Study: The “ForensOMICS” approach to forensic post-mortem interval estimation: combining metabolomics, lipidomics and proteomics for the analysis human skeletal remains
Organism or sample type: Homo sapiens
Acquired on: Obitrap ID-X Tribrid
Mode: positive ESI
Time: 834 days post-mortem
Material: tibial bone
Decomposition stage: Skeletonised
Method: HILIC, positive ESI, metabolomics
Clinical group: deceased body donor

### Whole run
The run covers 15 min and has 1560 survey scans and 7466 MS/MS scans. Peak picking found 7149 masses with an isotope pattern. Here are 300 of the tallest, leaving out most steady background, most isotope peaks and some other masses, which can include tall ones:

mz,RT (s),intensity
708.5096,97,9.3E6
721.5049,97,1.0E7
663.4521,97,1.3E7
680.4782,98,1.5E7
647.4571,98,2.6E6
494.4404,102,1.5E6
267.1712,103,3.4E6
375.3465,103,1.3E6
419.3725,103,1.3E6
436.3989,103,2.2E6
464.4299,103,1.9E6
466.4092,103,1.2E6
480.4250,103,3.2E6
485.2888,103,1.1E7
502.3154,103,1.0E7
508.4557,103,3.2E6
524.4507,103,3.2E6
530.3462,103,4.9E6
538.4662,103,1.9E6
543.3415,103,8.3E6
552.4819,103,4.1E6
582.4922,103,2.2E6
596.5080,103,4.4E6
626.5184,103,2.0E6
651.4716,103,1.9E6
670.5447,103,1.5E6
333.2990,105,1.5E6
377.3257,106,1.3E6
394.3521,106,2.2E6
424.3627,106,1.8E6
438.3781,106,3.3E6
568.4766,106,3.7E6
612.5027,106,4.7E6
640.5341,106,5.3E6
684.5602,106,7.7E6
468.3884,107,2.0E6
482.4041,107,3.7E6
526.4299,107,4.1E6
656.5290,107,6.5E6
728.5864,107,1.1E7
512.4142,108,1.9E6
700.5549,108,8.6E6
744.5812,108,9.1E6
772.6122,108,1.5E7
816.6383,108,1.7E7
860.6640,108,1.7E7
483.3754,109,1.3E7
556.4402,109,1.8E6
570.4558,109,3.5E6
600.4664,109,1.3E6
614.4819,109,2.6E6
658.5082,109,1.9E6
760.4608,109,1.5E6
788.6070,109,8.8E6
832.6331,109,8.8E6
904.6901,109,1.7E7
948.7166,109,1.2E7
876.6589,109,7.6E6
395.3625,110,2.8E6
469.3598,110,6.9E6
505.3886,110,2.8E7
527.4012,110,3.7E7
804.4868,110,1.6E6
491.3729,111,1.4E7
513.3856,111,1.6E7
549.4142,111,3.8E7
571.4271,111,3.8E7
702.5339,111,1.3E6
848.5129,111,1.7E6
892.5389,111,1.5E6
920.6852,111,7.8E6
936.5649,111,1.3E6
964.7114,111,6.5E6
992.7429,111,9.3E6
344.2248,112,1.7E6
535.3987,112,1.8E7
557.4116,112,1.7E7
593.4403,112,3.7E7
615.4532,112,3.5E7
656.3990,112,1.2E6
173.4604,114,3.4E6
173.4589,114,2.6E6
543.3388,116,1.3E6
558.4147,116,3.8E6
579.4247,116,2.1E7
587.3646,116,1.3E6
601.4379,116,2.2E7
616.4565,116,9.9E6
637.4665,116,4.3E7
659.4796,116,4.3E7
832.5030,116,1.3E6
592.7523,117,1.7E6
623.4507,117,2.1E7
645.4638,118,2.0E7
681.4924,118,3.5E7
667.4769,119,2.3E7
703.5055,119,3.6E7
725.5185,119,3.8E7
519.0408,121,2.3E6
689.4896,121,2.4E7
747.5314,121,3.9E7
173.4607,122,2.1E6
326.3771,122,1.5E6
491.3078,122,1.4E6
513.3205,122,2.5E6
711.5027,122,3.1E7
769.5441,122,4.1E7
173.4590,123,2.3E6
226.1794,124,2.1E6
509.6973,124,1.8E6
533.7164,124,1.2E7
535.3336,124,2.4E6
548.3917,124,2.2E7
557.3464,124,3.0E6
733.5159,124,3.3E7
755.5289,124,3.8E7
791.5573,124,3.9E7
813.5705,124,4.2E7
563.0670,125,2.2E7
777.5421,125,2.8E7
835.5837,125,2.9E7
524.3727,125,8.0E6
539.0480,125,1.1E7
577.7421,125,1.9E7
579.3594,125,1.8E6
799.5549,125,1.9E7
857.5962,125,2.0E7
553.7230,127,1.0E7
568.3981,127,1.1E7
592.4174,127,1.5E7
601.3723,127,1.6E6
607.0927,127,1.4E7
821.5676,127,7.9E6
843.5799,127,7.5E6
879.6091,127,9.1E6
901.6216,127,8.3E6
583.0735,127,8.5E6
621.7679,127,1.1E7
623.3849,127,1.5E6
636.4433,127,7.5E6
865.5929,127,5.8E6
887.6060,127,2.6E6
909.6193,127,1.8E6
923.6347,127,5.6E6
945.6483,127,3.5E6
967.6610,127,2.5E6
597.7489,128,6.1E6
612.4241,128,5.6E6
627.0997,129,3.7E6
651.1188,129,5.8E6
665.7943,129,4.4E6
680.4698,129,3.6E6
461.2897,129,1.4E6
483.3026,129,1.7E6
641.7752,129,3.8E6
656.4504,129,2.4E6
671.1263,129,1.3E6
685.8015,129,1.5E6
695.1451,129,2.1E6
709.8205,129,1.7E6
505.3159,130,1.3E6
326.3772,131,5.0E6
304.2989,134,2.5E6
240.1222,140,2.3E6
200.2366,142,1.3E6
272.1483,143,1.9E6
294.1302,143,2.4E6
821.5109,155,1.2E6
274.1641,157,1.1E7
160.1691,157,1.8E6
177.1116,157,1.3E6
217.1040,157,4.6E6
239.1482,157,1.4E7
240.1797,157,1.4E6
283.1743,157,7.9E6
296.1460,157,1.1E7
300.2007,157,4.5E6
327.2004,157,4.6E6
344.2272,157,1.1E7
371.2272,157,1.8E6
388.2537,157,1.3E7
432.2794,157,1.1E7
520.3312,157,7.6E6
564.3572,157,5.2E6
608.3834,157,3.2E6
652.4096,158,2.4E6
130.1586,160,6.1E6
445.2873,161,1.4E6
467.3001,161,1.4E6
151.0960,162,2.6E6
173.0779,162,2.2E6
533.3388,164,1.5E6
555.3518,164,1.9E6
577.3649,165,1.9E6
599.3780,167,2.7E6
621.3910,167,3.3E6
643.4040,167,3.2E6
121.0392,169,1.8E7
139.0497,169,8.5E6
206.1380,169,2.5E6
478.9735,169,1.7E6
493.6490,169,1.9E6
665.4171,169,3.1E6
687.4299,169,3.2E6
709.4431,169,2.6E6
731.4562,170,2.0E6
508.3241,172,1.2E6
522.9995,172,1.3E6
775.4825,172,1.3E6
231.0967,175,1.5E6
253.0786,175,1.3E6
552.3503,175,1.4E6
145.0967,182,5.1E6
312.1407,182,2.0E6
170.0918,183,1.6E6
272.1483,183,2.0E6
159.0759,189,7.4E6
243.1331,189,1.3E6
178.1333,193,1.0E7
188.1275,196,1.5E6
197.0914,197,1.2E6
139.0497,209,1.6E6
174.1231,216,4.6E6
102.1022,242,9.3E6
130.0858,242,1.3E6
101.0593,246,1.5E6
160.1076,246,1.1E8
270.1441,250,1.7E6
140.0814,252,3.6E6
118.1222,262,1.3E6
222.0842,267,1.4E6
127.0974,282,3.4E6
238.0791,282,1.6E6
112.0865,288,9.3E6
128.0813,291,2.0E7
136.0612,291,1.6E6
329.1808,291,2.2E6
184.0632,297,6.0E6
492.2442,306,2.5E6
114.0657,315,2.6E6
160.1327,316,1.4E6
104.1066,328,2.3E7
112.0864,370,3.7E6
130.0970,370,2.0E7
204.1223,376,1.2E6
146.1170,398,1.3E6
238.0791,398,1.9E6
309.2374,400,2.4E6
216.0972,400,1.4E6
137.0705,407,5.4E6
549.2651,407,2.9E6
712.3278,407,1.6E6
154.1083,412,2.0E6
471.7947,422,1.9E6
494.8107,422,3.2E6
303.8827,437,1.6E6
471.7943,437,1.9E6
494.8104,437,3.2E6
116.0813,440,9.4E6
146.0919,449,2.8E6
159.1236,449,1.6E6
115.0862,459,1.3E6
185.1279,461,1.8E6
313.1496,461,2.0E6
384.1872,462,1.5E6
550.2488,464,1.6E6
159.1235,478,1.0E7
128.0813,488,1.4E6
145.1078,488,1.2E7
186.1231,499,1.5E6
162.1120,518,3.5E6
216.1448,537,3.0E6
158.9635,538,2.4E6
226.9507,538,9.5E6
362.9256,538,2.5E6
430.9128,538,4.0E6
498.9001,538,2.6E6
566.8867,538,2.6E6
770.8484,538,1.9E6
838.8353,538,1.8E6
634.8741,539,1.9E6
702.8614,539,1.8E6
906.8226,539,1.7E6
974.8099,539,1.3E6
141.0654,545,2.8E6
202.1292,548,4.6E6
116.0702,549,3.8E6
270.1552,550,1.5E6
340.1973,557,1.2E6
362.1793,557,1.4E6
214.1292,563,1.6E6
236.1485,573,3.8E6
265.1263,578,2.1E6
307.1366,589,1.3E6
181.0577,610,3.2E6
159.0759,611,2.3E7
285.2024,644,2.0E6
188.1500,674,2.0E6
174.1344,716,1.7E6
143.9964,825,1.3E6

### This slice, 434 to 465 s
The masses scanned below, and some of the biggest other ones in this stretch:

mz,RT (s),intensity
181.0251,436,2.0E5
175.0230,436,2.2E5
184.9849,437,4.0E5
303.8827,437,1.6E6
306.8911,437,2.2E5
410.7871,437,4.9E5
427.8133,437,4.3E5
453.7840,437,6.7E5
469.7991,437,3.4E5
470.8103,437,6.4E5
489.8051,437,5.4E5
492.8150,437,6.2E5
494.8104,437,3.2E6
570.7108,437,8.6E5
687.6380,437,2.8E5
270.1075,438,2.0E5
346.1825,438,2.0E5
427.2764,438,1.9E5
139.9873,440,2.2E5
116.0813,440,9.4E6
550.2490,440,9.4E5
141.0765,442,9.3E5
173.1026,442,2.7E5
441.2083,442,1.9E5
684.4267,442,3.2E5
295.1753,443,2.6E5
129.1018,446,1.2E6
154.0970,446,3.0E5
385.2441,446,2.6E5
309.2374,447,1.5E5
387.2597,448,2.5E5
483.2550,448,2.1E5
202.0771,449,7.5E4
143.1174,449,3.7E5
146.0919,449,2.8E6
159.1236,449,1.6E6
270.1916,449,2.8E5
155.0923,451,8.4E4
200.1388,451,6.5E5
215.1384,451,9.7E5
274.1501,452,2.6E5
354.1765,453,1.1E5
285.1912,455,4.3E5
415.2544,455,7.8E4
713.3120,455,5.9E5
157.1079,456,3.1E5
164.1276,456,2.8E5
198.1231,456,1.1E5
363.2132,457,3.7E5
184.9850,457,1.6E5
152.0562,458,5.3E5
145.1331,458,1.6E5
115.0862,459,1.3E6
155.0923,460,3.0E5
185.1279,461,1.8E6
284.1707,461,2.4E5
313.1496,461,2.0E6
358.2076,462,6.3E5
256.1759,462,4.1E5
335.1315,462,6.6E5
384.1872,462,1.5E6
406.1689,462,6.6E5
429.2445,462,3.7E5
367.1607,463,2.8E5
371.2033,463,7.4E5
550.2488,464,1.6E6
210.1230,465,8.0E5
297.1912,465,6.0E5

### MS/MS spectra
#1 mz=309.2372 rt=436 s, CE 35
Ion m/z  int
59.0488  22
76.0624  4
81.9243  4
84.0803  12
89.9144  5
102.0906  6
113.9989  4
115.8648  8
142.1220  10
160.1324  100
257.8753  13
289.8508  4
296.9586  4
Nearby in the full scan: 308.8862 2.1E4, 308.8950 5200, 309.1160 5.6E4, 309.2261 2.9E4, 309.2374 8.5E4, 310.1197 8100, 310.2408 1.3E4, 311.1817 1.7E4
Ion C14H33N2O5+, likely [M+H]+ of C14H32N2O5; structure open. (p = 0.93).
Possible structures for C14H32N2O5 [M+H]+ (probability): CC(O)CN(CC[N+]([O-])(CC(C)O)CC(C)O)CC(C)O (in silico), p=12%; CC(O)CN(CCN(CC(C)O)CC(O)CO)CC(C)O (in silico), p=6%; something else, p=82%
Peaks: 59.0488 = C3H7O+; 84.0803 = C5H10N+; 102.0906 = C5H12NO+; 142.1220 = C8H16NO+; 160.1324 = C8H18NO2+

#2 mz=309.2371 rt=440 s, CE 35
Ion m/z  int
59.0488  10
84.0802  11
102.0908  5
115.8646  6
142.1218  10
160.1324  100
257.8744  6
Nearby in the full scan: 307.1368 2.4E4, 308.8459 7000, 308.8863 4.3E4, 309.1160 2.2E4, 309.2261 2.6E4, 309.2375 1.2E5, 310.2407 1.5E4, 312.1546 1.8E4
Ion C14H33N2O5+, likely [M+H]+ of C14H32N2O5; structure open. (p = 0.95).
Possible structures for C14H32N2O5 [M+H]+ (probability): CC(O)CN(CC[N+]([O-])(CC(C)O)CC(C)O)CC(C)O (in silico), p=12%; CC(O)CN(CCN(CC(C)O)CC(O)CO)CC(C)O (in silico), p=6%; something else, p=82%
Peaks: 59.0488 = C3H7O+; 84.0802 = C5H10N+; 102.0908 = C5H12NO+; 142.1218 = C8H16NO+; 160.1324 = C8H18NO2+

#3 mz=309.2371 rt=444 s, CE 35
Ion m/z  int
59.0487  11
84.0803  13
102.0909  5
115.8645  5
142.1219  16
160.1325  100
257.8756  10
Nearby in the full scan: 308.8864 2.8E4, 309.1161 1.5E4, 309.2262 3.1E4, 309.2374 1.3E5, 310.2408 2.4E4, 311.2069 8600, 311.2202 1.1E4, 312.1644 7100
Ion C14H33N2O5+, likely [M+H]+ of C14H32N2O5; structure open. (p = 0.95).
Possible structures for C14H32N2O5 [M+H]+ (probability): CC(O)CN(CC[N+]([O-])(CC(C)O)CC(C)O)CC(C)O (in silico), p=12%; CC(O)CN(CCN(CC(C)O)CC(O)CO)CC(C)O (in silico), p=6%; something else, p=82%
Peaks: 59.0487 = C3H7O+; 84.0803 = C5H10N+; 102.0909 = C5H12NO+; 142.1219 = C8H16NO+; 160.1325 = C8H18NO2+

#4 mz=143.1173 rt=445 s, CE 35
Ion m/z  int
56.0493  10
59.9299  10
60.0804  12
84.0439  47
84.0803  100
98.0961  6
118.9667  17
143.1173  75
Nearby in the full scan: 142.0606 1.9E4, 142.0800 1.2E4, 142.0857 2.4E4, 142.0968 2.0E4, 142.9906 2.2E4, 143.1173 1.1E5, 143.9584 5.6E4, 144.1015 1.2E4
Ion formula C7H15N2O+; adduct and structure open. (p = 1.00).
Peaks: 56.0493 = C3H6N+ loss of C4H9NO; 60.0804 = C3H10N+ loss of C4H5NO; 84.0439 = C4H6NO+ loss of C3H9N; 84.0803 = C5H10N+ loss of C2H5NO; 98.0961 = C6H12N+ loss of CH3NO; 143.1173 = precursor

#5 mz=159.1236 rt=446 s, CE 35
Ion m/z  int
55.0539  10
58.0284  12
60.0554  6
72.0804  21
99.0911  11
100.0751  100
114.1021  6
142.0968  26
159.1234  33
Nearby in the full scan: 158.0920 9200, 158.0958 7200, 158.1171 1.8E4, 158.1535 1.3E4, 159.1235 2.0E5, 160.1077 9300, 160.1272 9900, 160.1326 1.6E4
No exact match. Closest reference: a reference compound, CCCCC(=O)NCCCCN=C(N)N ([M+H]+ 215.1866), shifted by -56.0626 (-C4H8). Likely C6H14N4O, observed as [M+H]+. The link is tentative.
Peaks: 58.0284 = C2H4NO+; 72.0804 = C4H10N+ loss of C2H5N3O; 99.0911 = C5H11N2+ loss of CH4N2O; 100.0751 = C5H10NO+ loss of CH5N3; 114.1021 = C5H12N3+ loss of CH3NO; 142.0968 = C6H12N3O+ loss of NH3; 159.1234 = precursor

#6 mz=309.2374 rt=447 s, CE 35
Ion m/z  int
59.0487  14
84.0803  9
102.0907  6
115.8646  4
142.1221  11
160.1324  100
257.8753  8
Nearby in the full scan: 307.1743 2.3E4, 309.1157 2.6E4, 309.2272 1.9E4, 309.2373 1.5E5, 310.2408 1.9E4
Ion C14H33N2O5+, likely [M+H]+ of C14H32N2O5; structure open. (p = 0.95). Class: Organonitrogen compounds.
Possible structures for C14H32N2O5 [M+H]+ (probability): CC(O)CN(CC[N+]([O-])(CC(C)O)CC(C)O)CC(C)O (in silico), p=12%; CC(O)CN(CCN(CC(C)O)CC(O)CO)CC(C)O (in silico), p=6%; something else, p=82%
Peaks: 59.0487 = C3H7O+; 84.0803 = C5H10N+; 102.0907 = C5H12NO+; 142.1221 = C8H16NO+; 160.1324 = C8H18NO2+

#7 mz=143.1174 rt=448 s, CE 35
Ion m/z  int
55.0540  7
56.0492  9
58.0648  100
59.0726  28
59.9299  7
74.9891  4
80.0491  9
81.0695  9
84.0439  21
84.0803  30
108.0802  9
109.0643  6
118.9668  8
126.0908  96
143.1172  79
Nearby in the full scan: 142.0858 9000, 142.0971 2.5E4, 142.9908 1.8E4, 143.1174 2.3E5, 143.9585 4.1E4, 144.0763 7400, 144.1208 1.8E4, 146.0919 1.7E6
Ion formula C7H15N2O+; adduct and structure open. (p = 1.00).
Peaks: 55.0540 = C4H7+ loss of C3H8N2O; 56.0492 = C3H6N+ loss of C4H9NO; 58.0648 = C3H8N+ loss of C4H7NO; 80.0491 = C5H6N+; 81.0695 = C6H9+ loss of CH6N2O; 84.0439 = C4H6NO+ loss of C3H9N; 84.0803 = C5H10N+ loss of C2H5NO; 108.0802 = C7H10N+ loss of H2O + NH3; 126.0908 = C7H12NO+ loss of NH3; 143.1172 = precursor

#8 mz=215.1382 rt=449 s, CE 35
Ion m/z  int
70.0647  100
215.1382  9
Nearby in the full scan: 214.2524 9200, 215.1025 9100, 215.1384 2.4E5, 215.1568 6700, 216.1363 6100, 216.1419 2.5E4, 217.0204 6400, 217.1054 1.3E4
Ion formula C10H19N2O3+; adduct and structure open. (p = 0.96). Class: Carboxylic acids and derivatives.
Peaks: 70.0647 = C4H8N+; 215.1382 = precursor

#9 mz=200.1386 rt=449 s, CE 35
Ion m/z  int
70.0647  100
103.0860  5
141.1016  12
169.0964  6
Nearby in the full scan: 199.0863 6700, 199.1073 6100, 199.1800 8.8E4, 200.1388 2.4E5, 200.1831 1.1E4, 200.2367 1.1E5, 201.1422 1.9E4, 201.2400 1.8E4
Ion formula C9H18N3O2+; adduct and structure open. (p = 1.00).
Peaks: 70.0647 = C4H8N+; 103.0860 = C4H11N2O+ loss of C5H7NO; 141.1016 = C7H13N2O+ loss of C2H5NO; 169.0964 = C8H13N2O2+ loss of CH5N

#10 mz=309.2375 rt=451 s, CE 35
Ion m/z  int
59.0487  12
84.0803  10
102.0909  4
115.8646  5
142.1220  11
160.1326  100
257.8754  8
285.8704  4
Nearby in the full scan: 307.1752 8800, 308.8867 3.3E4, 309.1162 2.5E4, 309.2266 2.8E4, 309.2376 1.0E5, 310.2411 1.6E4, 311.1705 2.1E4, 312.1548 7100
Ion C14H33N2O5+, likely [M+H]+ of C14H32N2O5; structure open. (p = 0.95).
Possible structures for C14H32N2O5 [M+H]+ (probability): CC(O)CN(CC[N+]([O-])(CC(C)O)CC(C)O)CC(C)O (in silico), p=12%; CC(O)CN(CCN(CC(C)O)CC(O)CO)CC(C)O (in silico), p=6%; something else, p=82%
Peaks: 59.0487 = C3H7O+; 84.0803 = C5H10N+; 102.0909 = C5H12NO+; 142.1220 = C8H16NO+; 160.1326 = C8H18NO2+

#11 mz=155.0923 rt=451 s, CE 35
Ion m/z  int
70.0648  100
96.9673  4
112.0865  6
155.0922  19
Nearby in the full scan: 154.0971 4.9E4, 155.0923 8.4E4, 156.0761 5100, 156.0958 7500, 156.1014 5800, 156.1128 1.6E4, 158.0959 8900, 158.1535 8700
Ion formula C6H11N4O+; adduct and structure open. (p = 0.96).
Peaks: 70.0648 = C4H8N+ loss of C2H3N3O; 112.0865 = C5H10N3+ loss of HNCO; 155.0922 = precursor

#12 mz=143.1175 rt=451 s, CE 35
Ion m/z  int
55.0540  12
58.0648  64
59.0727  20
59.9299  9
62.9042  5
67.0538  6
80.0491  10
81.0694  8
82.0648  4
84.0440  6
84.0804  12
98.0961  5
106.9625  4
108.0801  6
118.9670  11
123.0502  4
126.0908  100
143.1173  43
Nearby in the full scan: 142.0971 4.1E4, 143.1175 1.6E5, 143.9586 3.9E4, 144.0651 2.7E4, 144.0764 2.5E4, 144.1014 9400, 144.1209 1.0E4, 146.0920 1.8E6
Ion formula C7H15N2O+; adduct and structure open. (p = 1.00).
Peaks: 55.0540 = C4H7+ loss of C3H8N2O; 58.0648 = C3H8N+ loss of C4H7NO; 67.0538 = C5H7+ loss of C2H8N2O; 80.0491 = C5H6N+; 81.0694 = C6H9+ loss of CH6N2O; 82.0648 = C5H8N+ loss of C2H7NO; 84.0440 = C4H6NO+ loss of C3H9N; 84.0804 = C5H10N+ loss of C2H5NO; 98.0961 = C6H12N+ loss of CH3NO; 108.0801 = C7H10N+ loss of H2O + NH3; 126.0908 = C7H12NO+ loss of NH3; 143.1173 = precursor

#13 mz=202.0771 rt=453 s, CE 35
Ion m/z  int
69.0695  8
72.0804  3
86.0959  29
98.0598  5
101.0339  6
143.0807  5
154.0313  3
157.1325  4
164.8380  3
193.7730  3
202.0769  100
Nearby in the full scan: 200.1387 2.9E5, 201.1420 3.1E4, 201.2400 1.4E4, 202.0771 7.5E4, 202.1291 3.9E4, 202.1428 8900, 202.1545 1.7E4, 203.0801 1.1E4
Unassigned.

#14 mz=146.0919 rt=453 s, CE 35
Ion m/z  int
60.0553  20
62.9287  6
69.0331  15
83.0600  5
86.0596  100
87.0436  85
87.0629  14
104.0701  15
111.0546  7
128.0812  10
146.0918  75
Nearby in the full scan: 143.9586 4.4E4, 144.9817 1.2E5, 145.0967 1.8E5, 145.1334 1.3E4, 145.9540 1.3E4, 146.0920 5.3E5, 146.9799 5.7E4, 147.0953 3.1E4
Ion C5H12N3O2+, likely [M+H]+ of C5H11N3O2; structure open. (p = 0.99).
Possible structures for C5H11N3O2 [M+H]+ (probability): 4-guanidinobutanoic acid, NC(N)=NCCCC(=O)O, p=40%; 4-(hydrazinylmethylideneamino)butanoic acid, NN=CNCCCC(=O)O, p=9%; something else, p=51%
Peaks: 69.0331 = C4H5O+ loss of CH7N3O; 83.0600 = C4H7N2+ loss of CH5NO2; 86.0596 = C4H8NO+ loss of CH4N2O; 87.0436 = C4H7O2+ loss of CH5N3; 104.0701 = C4H10NO2+ loss of CH2N2; 111.0546 = C5H7N2O+ loss of H2O + NH3; 128.0812 = C5H10N3O+ loss of H2O; 146.0918 = precursor

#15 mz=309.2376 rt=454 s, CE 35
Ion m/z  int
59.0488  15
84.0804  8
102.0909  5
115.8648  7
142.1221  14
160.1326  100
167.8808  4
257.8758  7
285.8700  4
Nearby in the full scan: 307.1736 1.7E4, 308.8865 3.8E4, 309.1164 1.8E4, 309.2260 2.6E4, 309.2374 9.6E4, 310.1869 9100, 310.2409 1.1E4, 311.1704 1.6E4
Ion C14H33N2O5+, likely [M+H]+ of C14H32N2O5; structure open. (p = 0.93).
Possible structures for C14H32N2O5 [M+H]+ (probability): CC(O)CN(CC[N+]([O-])(CC(C)O)CC(C)O)CC(C)O (in silico), p=12%; CC(O)CN(CCN(CC(C)O)CC(O)CO)CC(C)O (in silico), p=6%; something else, p=82%
Peaks: 59.0488 = C3H7O+; 84.0804 = C5H10N+; 102.0909 = C5H12NO+; 142.1221 = C8H16NO+; 160.1326 = C8H18NO2+

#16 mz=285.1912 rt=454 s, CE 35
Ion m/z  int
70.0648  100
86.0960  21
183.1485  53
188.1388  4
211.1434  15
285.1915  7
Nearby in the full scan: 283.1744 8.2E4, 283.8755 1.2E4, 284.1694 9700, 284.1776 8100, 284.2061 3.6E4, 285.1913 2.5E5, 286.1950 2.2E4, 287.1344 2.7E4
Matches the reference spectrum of Melanostatin. Formula C13H24N4O3, ion [M+H]+, structure CC(C)CC(NC(=O)C1CCCN1)C(=O)NCC(N)=O. Stereochemistry is not determined.
Peaks: 70.0648 = C4H8N+; 86.0960 = C5H12N+; 183.1485 = C10H19N2O+; 188.1388 = C8H18N3O2+ loss of C5H7NO; 211.1434 = C11H19N2O2+ loss of C2H6N2O; 285.1915 = precursor

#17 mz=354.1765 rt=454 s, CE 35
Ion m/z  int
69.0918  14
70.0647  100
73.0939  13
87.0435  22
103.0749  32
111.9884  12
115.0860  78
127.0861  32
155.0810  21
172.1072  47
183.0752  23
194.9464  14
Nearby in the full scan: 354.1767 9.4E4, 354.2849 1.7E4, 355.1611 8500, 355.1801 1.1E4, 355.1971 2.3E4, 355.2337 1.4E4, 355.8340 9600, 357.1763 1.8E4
Ion formula C15H24N5O5+; adduct and structure open. Another ion of the same compound would help confirm this. (p = 0.93).
Peaks: 70.0647 = C4H8N+; 87.0435 = C4H7O2+; 103.0749 = C5H11O2+; 115.0860 = C5H11N2O+; 127.0861 = C6H11N2O+; 155.0810 = C7H11N2O2+; 172.1072 = C7H14N3O2+; 183.0752 = C8H11N2O3+

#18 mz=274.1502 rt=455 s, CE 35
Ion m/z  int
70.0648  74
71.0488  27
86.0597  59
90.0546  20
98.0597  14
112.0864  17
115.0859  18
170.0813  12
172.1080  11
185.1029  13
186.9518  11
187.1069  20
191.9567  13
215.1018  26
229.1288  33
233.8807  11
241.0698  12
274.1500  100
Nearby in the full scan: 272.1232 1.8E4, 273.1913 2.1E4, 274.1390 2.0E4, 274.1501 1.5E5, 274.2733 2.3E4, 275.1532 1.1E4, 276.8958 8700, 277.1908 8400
Ion C10H20N5O4+, likely [M+H]+ of C10H19N5O4; structure open. (p = 0.93).
Peaks: 70.0648 = C4H8N+; 71.0488 = C4H7O+; 86.0597 = C4H8NO+; 90.0546 = C3H8NO2+; 98.0597 = C5H8NO+; 112.0864 = C5H10N3+; 115.0859 = C5H11N2O+; 170.0813 = C8H12NO3+; 172.1080 = C7H14N3O2+; 185.1029 = C7H13N4O2+ loss of C3H7NO2; 187.1069 = C8H15N2O3+ loss of C2H5N3O; 215.1018 = C9H15N2O4+ loss of CH5N3; 229.1288 = C9H17N4O3+ loss of CH3NO; 274.1500 = precursor

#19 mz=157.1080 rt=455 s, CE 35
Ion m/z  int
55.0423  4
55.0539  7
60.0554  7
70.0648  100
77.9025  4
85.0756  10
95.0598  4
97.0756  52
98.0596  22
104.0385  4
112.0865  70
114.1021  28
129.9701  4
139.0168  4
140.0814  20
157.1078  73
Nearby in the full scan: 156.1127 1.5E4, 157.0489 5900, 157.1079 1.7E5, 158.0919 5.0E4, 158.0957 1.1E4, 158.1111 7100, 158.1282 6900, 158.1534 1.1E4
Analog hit: Arginine | N=C(N)NCCCC(N)C(=O)O | [M+H]+ | delta -18.0106 | -H2O. That gives C6H13N4O+. The formula is firmer than the structure.
Peaks: 70.0648 = C4H8N+ loss of C2H5N3O; 95.0598 = C5H7N2+ loss of CH6N2O; 97.0756 = C5H9N2+ loss of CH4N2O; 98.0596 = C5H8NO+ loss of CH5N3; 112.0865 = C5H10N3+ loss of CH3NO; 114.1021 = C5H12N3+ loss of HNCO; 140.0814 = C6H10N3O+ loss of NH3; 157.1078 = precursor

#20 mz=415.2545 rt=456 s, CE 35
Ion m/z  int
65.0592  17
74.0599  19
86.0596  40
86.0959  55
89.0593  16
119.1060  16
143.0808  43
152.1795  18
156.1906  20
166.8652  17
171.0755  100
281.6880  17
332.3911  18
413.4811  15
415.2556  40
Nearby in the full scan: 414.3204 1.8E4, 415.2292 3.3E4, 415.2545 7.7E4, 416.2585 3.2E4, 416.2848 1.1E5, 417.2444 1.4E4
Ion C19H35N4O6+, likely [M+H]+ of C19H34N4O6; structure open. This scan alone may not settle the call. (p = 0.84).
Peaks: 74.0599 = C3H8NO+; 86.0596 = C4H8NO+; 86.0959 = C5H12N+; 89.0593 = C4H9O2+; 119.1060 = C6H15O2+; 143.0808 = C6H11N2O2+; 171.0755 = C7H11N2O3+; 415.2556 = precursor

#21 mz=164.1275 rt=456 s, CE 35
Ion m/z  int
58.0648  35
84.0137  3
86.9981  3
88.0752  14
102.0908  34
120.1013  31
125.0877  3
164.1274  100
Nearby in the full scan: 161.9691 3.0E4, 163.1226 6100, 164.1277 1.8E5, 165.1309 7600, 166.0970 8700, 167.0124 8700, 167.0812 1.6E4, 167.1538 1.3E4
Ion formula C7H18NO3+; adduct and structure open. (p = 1.00). Class: Organonitrogen compounds.
Peaks: 58.0648 = C3H8N+; 88.0752 = C4H10NO+ loss of C3H8O2; 102.0908 = C5H12NO+ loss of C2H6O2; 120.1013 = C5H14NO2+ loss of C2H4O; 164.1274 = precursor

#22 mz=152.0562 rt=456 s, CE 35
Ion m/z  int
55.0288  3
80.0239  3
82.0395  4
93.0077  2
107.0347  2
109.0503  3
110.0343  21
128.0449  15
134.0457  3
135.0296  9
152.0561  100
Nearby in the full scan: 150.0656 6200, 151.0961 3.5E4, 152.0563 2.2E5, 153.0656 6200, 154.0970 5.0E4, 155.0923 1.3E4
Ion formula C5H6N5O+; adduct and structure open. (p = 1.00). Class: Imidazopyrimidines.
Peaks: 55.0288 = C2H3N2+ loss of C3H3N3O; 80.0239 = C3H2N3+ loss of C2H4N2O; 82.0395 = C3H4N3+ loss of C2H2N2O; 93.0077 = C4HN2O+ loss of CH5N3; 107.0347 = C4H3N4+ loss of CH3NO; 109.0503 = C4H5N4+ loss of HNCO; 110.0343 = C4H4N3O+ loss of CH2N2; 134.0457 = C5H4N5+ loss of H2O; 135.0296 = C5H3N4O+ loss of NH3; 152.0561 = precursor

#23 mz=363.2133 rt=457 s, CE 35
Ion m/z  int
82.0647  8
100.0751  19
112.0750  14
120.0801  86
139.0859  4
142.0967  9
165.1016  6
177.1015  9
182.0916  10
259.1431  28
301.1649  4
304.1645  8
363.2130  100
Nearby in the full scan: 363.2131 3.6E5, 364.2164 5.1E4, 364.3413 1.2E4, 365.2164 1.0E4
Ion C17H27N6O3+, likely [M+H]+ of C17H26N6O3; structure open. (p = 0.95).
Possible structures for C17H26N6O3 [M+H]+ (probability): NC(=O)C(Cc1ccccc1)NC(=O)CNC(=O)CCCCN=C(N)N (in silico), p=20%; something else, p=80%
Peaks: 82.0647 = C5H8N+; 100.0751 = C5H10NO+; 112.0750 = C6H10NO+; 120.0801 = C8H10N+; 139.0859 = C7H11N2O+; 142.0967 = C6H12N3O+; 165.1016 = C9H13N2O+; 177.1015 = C10H13N2O+; 182.0916 = C8H12N3O2+; 259.1431 = C15H19N2O2+; 301.1649 = C16H21N4O2+ loss of CH6N2O; 304.1645 = C16H22N3O3+ loss of CH5N3; 363.2130 = precursor

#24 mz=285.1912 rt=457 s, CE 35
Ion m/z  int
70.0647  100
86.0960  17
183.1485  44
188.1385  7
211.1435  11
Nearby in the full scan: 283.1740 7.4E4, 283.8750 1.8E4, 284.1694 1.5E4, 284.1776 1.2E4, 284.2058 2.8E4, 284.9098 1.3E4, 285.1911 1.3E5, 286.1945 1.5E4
Putatively Melanostatin (C13H24N4O3, [M+H]+): C1CNC(C(=O)NC(CC(C)C)C(=O)NCC(N)=O)C1 Isomers are not excluded.
Peaks: 70.0647 = C4H8N+; 86.0960 = C5H12N+; 183.1485 = C10H19N2O+; 188.1385 = C8H18N3O2+ loss of C5H7NO; 211.1435 = C11H19N2O2+ loss of C2H6N2O

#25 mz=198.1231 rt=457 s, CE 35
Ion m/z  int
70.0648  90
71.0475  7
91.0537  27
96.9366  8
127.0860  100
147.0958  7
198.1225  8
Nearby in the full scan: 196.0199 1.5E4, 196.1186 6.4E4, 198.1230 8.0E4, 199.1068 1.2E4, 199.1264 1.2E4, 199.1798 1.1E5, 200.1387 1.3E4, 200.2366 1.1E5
Ion C9H16N3O2+, likely [M+H]+ of C9H15N3O2; structure open. (p = 0.78).
Peaks: 70.0648 = C4H8N+; 91.0537 = C7H7+; 127.0860 = C6H11N2O+ loss of C3H5NO; 198.1225 = precursor

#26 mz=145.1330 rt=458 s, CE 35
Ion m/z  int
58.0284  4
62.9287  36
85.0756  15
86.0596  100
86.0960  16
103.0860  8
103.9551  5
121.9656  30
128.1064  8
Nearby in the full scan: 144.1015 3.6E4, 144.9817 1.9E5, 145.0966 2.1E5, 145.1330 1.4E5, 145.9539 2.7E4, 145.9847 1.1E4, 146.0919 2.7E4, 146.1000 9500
Ion C7H17N2O+, likely [M+H]+ of C7H16N2O; structure open. (p = 0.94).
Peaks: 58.0284 = C2H4NO+ loss of C5H13N; 85.0756 = C4H9N2+ loss of C3H8O; 86.0596 = C4H8NO+ loss of C3H9N; 86.0960 = C5H12N+ loss of C2H5NO; 103.0860 = C4H11N2O+ loss of C3H6; 128.1064 = C7H14NO+ loss of NH3

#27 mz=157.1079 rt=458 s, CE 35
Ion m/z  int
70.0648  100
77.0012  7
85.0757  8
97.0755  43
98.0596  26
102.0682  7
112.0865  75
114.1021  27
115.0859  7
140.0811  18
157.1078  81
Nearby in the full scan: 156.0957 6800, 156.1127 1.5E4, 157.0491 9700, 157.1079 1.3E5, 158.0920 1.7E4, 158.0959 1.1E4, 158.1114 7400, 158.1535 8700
Ion formula C6H13N4O+; adduct and structure open. (p = 1.00).
Peaks: 70.0648 = C4H8N+ loss of C2H5N3O; 85.0757 = C4H9N2+ loss of C2H4N2O; 97.0755 = C5H9N2+ loss of CH4N2O; 98.0596 = C5H8NO+ loss of CH5N3; 112.0865 = C5H10N3+ loss of CH3NO; 114.1021 = C5H12N3+ loss of HNCO; 115.0859 = C5H11N2O+ loss of CH2N2; 140.0811 = C6H10N3O+ loss of NH3; 157.1078 = precursor

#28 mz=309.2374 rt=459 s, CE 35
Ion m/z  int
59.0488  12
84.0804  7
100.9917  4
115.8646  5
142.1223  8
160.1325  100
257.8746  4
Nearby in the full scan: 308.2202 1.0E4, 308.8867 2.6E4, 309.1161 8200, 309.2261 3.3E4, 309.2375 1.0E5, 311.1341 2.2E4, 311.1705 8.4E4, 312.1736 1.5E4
Ion C14H33N2O5+, likely [M+H]+ of C14H32N2O5; structure open. (p = 0.94).
Possible structures for C14H32N2O5 [M+H]+ (probability): CC(O)CN(CC[N+]([O-])(CC(C)O)CC(C)O)CC(C)O (in silico), p=12%; CC(O)CN(CCN(CC(C)O)CC(O)CO)CC(C)O (in silico), p=6%; something else, p=82%
Peaks: 59.0488 = C3H7O+; 84.0804 = C5H10N+; 142.1223 = C8H16NO+; 160.1325 = C8H18NO2+

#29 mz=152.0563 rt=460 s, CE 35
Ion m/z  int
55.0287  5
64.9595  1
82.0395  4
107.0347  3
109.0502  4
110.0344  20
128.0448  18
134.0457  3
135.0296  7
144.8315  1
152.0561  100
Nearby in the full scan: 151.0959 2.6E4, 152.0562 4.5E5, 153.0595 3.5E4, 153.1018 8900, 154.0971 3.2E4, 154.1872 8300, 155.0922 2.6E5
Ion formula C5H6N5O+; adduct and structure open. (p = 1.00).
Peaks: 55.0287 = C2H3N2+ loss of C3H3N3O; 82.0395 = C3H4N3+ loss of C2H2N2O; 107.0347 = C4H3N4+ loss of CH3NO; 109.0502 = C4H5N4+ loss of HNCO; 110.0344 = C4H4N3O+ loss of CH2N2; 134.0457 = C5H4N5+ loss of H2O; 135.0296 = C5H3N4O+ loss of NH3; 152.0561 = precursor

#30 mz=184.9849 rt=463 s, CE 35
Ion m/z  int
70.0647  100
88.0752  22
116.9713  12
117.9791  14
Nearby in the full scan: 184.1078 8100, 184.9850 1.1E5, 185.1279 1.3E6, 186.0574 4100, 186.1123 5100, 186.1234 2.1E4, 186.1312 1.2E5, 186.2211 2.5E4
Likely inorganic or metal-containing ion. (p = 0.80) The spectrum may be mixed.

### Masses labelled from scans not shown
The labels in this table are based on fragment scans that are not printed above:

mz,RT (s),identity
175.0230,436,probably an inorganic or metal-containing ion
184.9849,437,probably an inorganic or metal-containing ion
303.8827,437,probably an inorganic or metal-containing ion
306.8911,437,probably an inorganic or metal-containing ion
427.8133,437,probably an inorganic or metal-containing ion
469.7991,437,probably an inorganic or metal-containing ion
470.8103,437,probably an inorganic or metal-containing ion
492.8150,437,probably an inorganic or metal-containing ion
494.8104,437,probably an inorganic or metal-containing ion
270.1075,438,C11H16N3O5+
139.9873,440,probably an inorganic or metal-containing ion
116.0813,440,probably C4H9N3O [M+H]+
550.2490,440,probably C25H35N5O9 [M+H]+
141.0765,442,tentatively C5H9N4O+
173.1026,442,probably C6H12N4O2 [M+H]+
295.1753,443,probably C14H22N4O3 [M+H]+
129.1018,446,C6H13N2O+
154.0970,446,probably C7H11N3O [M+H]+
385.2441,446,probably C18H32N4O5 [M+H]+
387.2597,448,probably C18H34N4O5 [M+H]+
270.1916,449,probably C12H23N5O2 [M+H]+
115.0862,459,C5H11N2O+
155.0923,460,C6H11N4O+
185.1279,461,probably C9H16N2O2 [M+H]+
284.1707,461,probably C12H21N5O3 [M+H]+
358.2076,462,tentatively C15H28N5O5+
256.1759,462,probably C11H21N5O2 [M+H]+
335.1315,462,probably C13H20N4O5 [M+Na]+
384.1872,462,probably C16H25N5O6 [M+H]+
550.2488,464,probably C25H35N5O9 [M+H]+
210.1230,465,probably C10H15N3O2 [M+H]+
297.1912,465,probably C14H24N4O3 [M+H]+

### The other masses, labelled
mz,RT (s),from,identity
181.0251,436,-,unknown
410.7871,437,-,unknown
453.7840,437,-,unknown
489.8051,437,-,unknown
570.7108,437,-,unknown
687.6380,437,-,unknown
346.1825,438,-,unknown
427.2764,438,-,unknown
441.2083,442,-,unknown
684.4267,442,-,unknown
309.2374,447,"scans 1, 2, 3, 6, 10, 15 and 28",probably C14H32N2O5 [M+H]+
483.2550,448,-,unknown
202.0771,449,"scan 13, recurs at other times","unknown (perhaps background, or a peak's tail)"
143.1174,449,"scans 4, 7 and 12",C7H15N2O+
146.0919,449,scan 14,probably C5H11N3O2 [M+H]+
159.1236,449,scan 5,probably C6H14N4O [M+H]+
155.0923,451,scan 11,C6H11N4O+
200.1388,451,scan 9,C9H18N3O2+
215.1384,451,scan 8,C10H19N2O3+
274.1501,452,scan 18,probably C10H19N5O4 [M+H]+
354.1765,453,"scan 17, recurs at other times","probably C15H24N5O5+ (perhaps background, or a peak's tail)"
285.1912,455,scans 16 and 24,"putatively Melanostatin or an isomer, C13H24N4O3 [M+H]+"
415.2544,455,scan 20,probably C19H34N4O6 [M+H]+
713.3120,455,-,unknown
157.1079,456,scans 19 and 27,C6H13N4O+
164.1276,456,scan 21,C7H18NO3+
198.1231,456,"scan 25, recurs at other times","probably C9H15N3O2 [M+H]+ (perhaps background, or a peak's tail)"
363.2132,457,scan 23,probably C17H26N6O3 [M+H]+
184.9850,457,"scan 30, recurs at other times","probably an inorganic or metal-containing ion (perhaps background, or a peak's tail)"
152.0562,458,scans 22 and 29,C5H6N5O+
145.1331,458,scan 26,probably C7H16N2O [M+H]+
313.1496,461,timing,probably [M+H]+ of the molecule that gives 335.1315 (C13H20N4O5)
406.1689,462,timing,probably [M+Na]+ of the molecule that gives 384.1872 (C16H25N5O6)
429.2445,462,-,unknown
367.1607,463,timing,probably [M+H-NH3]+ of the molecule that gives 384.1872 (C16H25N5O6)
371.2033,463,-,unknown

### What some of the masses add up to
- At 462 s, 3 masses probably come from one molecule, C16H25N5O6: 384.1872 [M+H]+, 406.1689 [M+Na]+ and 367.1607 [M+H-NH3]+.
- At 462 s, 2 masses probably come from one molecule, C13H20N4O5: 335.1315 [M+Na]+ and 313.1496 [M+H]+.